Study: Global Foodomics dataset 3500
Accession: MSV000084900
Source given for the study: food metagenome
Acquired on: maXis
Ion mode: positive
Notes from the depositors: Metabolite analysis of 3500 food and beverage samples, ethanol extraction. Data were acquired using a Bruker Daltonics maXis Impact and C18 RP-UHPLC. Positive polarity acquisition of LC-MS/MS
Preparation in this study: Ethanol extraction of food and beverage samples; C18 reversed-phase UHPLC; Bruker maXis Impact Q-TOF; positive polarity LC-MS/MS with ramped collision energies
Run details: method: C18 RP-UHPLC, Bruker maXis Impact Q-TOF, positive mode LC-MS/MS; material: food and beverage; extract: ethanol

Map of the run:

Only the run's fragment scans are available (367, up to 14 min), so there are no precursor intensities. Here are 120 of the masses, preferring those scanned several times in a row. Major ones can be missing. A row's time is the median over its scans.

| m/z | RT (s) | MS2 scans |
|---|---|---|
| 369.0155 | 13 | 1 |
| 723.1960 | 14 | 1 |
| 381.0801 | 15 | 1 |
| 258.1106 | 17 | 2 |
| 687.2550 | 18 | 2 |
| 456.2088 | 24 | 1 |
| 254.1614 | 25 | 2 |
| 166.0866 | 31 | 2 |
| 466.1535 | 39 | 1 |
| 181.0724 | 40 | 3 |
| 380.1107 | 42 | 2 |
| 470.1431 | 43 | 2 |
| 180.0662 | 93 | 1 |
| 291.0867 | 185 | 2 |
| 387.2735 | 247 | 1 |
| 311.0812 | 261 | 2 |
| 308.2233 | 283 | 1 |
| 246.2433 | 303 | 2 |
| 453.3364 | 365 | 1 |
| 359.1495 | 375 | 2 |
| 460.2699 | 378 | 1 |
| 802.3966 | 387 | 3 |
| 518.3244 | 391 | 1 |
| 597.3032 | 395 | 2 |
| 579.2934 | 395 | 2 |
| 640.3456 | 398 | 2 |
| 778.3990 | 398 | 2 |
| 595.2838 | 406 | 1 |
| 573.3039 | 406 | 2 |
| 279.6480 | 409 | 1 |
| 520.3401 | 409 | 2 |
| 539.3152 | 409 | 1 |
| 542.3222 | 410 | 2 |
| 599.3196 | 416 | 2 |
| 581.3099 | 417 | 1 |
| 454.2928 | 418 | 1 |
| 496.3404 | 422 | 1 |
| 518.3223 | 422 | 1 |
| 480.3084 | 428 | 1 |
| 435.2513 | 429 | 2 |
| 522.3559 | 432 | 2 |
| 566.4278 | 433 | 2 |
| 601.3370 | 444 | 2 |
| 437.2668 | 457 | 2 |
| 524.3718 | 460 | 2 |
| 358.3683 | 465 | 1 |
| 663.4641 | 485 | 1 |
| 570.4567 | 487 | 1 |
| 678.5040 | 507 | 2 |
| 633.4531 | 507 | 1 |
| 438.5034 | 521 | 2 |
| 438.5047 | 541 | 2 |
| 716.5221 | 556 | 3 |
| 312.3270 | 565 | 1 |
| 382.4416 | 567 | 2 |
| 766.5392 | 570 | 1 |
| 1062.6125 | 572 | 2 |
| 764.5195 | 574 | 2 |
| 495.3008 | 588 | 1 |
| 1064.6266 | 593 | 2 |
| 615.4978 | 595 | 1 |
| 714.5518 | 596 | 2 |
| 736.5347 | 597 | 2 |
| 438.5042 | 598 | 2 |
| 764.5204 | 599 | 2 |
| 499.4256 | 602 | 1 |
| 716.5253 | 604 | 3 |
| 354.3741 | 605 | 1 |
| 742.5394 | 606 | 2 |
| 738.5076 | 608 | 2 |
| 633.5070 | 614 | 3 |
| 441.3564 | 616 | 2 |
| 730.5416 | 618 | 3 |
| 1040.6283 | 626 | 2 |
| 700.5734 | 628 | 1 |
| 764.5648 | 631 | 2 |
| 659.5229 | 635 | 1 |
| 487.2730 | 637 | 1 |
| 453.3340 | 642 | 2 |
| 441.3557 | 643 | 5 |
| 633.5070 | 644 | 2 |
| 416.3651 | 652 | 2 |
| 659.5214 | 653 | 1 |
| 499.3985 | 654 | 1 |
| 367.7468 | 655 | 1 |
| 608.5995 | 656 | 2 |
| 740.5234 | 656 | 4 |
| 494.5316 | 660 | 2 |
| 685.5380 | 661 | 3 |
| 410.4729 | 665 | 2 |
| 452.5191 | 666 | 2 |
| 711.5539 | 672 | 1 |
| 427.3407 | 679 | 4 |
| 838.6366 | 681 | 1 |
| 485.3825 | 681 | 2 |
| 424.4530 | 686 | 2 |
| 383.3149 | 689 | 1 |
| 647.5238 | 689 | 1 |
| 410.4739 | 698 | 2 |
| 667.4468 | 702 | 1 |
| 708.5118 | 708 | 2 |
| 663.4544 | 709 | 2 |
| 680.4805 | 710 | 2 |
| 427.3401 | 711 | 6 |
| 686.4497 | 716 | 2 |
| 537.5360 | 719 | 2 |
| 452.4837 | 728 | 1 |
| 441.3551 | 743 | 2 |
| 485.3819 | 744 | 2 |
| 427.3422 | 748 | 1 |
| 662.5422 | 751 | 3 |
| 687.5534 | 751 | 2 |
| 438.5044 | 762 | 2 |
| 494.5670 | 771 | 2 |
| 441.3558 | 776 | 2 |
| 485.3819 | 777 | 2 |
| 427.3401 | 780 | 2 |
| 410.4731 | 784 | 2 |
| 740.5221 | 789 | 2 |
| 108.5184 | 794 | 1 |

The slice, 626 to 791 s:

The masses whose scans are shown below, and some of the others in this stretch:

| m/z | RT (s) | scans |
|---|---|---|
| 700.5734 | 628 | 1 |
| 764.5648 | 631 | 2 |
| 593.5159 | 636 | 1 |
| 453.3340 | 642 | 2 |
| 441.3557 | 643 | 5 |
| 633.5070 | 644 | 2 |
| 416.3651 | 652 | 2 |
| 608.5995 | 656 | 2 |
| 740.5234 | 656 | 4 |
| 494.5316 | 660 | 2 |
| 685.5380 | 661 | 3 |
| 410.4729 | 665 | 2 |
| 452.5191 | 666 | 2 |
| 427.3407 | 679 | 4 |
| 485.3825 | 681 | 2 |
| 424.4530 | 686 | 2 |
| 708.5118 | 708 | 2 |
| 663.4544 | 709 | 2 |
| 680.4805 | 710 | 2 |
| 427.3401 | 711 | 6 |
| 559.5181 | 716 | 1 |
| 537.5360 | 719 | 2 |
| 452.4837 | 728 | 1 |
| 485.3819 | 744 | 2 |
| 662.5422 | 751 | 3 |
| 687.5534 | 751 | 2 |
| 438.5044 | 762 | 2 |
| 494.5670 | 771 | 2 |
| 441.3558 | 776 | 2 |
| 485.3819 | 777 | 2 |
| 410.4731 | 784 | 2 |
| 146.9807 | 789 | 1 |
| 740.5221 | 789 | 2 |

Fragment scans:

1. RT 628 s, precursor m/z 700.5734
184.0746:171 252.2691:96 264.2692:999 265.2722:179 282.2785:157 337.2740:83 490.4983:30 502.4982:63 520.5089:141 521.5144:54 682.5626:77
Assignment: HexCer 18:1;O2/16:0, C40H77NO8, [M+H]+; hexosylceramide by its class-specific fragments.
Peak assignments:
682.5626 = C40H76NO7+ (loss of H2O)
520.5089 = C34H66NO2+
502.4982 = C34H64NO+
337.2740 = C21H37O3+
264.2692 = C18H34N+
252.2691 = C17H34N+

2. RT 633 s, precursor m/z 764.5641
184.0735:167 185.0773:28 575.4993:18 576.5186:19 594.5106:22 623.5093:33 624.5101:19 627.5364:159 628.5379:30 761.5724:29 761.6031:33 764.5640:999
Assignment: Lipid: PC O-36:6 (C44H78NO7P, [M+H]+).
Peak assignments:
764.5640 = C44H79NO7P+ (precursor)
627.5364 = C41H71O4+
623.5093 = C37H70NO4P+•
576.5186 = C40H66NO+
184.0735 = C5H15NO4P+

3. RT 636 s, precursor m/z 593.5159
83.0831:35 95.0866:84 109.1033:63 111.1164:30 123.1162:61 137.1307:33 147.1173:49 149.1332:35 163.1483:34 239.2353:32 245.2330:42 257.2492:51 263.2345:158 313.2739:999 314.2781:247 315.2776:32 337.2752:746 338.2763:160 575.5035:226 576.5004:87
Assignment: Likely formula C37H68O5 ([M+H]+, ion C37H69O5+).
Peak assignments:
575.5035 = C37H67O4+ (loss of H2O)
337.2752 = C21H37O3+
313.2739 = C19H37O3+
257.2492 = C16H33O2+
147.1173 = C11H15+
95.0866 = C7H11+

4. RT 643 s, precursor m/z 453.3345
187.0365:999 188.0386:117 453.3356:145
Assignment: Tentative composition C28H46NaO3+. Another ion of the same compound would help confirm this.
Peak assignments:
453.3356 = C28H46NaO3+ (precursor)
187.0365 = C9H8NaO3+

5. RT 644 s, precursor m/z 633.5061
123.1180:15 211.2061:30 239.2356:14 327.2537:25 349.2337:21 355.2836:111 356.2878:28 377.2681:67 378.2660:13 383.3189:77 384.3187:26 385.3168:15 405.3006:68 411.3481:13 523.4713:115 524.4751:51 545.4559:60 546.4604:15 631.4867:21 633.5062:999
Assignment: Likely formula C37H70O6 ([M+Na]+, ion C37H70NaO6+). Likely class: Glycerolipids.
Peak assignments:
633.5062 = C37H70NaO6+ (precursor)
545.4559 = C33H62NaO4+ (loss of C4H8O2)
523.4713 = C31H64NaO4+
405.3006 = C23H42NaO4+
383.3189 = C23H43O4+
377.2681 = C21H38NaO4+
355.2836 = C19H40NaO4+
327.2537 = C19H35O4+
211.2061 = C14H27O+
123.1180 = C9H15+

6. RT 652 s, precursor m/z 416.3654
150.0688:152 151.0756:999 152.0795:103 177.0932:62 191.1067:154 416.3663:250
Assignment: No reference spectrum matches. Candidate ion formulas, none certain: C24H51NO2P+, score 0.16.

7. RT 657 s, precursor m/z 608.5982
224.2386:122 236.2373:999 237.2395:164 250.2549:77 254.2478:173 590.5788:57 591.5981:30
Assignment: A weak lead: Cer 39:1;O2, C39H77NO3, [M+H]+.
Peak assignments:
254.2478 = C16H32NO+
250.2549 = C17H32N+
236.2373 = C16H30N+
224.2386 = C15H30N+

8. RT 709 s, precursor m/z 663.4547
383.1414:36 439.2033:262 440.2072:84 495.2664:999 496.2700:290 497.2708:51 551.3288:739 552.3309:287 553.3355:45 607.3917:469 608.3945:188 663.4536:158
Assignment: C42H63O4P, seen as [M+H]+. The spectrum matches Tris(2,4-di-tert-butylphenyl)phosphate, CC(C)(C)c1ccc(OP(=O)(Oc2ccc(C(C)(C)C)cc2C(C)(C)C)Oc2ccc(C(C)(C)C)cc2C(C)(C)C)c(C(C)(C)C)c1 (MSI level 2).
Peak assignments:
663.4536 = C42H64O4P+ (precursor)
607.3917 = C38H56O4P+ (loss of C4H8)
551.3288 = C34H48O4P+
495.2664 = C30H40O4P+
439.2033 = C26H32O4P+
383.1414 = C22H24O4P+

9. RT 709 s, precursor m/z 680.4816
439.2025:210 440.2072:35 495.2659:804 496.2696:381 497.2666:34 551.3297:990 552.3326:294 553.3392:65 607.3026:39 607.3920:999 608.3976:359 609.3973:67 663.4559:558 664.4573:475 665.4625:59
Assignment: Comes out with scan 8, and the two masses fit one molecule, C42H63O4P, as [M+H]+ there and [M+NH4]+ here. Likely Tris(2,4-di-tert-butylphenyl)phosphate, CC(C)(C)c1ccc(OP(=O)(Oc2ccc(C(C)(C)C)cc2C(C)(C)C)Oc2ccc(C(C)(C)C)cc2C(C)(C)C)c(C(C)(C)C)c1 (C42H63O4P, [M+NH4]+).
Peak assignments:
663.4559 = C42H64O4P+ (loss of NH3)
607.3920 = C38H56O4P+ (loss of C4H11N)
551.3297 = C34H48O4P+
495.2659 = C30H40O4P+
Possible structures for C42H63O4P [M+NH4]+ (probability):
Tris(2,4-di-tert-butylphenyl)phosphate, CC(C)(C)c1ccc(OP(=O)(Oc2ccc(C(C)(C)C)cc2C(C)(C)C)Oc2ccc(C(C)(C)C)cc2C(C)(C)C)c(C(C)(C)C)c1 (83%)
not listed (17%)

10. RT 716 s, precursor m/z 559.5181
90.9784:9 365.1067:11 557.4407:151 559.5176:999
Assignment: Composition C34H68N2NaO2+; not identified further. Another ion of the same compound would help confirm this.

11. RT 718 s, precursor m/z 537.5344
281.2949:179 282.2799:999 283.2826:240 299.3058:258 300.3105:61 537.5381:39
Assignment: Tentatively N-[2-(hexadecanoylamino)ethyl]hexadecanamide, CCCCCCCCCCCCCCCC(=O)NCCNC(=O)CCCCCCCCCCCCCCC or a related isomer (C34H68N2O2, [M+H]+). A better scan would help confirm this.
Peak assignments:
537.5381 = C34H69N2O2+ (precursor)
299.3058 = C18H39N2O+
282.2799 = C18H36NO+

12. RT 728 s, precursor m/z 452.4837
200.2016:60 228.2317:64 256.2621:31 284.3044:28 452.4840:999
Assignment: Likely formula C30H61NO ([M+H]+, ion C30H62NO+).

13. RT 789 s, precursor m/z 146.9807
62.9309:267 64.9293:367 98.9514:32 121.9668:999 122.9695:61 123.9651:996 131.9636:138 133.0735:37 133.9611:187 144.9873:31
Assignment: Likely inorganic or metal-containing ion.

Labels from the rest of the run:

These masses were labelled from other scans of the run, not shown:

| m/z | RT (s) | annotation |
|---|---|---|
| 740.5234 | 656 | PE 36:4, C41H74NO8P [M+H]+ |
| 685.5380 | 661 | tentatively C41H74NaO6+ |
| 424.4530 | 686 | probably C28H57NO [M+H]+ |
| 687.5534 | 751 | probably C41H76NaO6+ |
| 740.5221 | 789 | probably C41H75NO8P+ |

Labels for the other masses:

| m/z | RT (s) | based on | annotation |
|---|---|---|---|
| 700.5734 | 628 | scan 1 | HexCer 18:1;O2/16:0, C40H77NO8 [M+H]+ |
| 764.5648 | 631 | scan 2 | PC O-36:6, C44H78NO7P [M+H]+ |
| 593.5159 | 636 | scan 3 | probably C37H68O5 [M+H]+ |
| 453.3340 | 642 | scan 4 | tentatively C28H46NaO3+ |
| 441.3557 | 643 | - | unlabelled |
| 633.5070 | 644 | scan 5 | probably C37H70O6 [M+Na]+ |
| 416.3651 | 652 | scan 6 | unlabelled |
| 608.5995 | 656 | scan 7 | tentatively Cer 39:1;O2, C39H77NO3 [M+H]+ |
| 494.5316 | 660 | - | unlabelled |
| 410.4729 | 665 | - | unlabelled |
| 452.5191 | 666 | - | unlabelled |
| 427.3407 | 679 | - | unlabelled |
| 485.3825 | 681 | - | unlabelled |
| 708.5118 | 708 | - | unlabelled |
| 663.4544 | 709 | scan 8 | putatively Tris(2,4-di-tert-butylphenyl)phosphate, C42H63O4P [M+H]+, usually a lab contaminant |
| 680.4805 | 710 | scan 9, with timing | probably [M+NH4]+ of the molecule that gives 663.4544 (putatively Tris(2,4-di-tert-butylphenyl)phosphate), usually a lab contaminant |
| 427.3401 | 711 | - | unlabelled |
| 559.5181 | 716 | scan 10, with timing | probably [M+Na]+ of the molecule that gives 537.5360 (tentatively N-[2-(hexadecanoylamino)ethyl]hexadecanamide or an isomer), usually a lab contaminant |
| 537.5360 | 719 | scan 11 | tentatively N-[2-(hexadecanoylamino)ethyl]hexadecanamide or an isomer, C34H68N2O2 [M+H]+, usually a lab contaminant |
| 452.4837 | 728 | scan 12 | probably C30H61NO [M+H]+ |
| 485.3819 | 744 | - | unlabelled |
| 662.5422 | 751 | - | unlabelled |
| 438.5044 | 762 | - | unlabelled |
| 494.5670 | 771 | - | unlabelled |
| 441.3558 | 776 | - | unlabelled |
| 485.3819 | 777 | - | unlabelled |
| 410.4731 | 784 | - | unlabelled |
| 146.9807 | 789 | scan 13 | probably an inorganic or metal-containing ion |

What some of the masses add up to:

- At 709 s, 2 masses probably come from one molecule, putatively Tris(2,4-di-tert-butylphenyl)phosphate (C42H63O4P), usually a lab contaminant: 663.4544 [M+H]+ and 680.4805 [M+NH4]+.
- At 719 s, 2 masses probably come from one molecule, tentatively N-[2-(hexadecanoylamino)ethyl]hexadecanamide or an isomer (C34H68N2O2), usually a lab contaminant: 537.5360 [M+H]+ and 559.5181 [M+Na]+.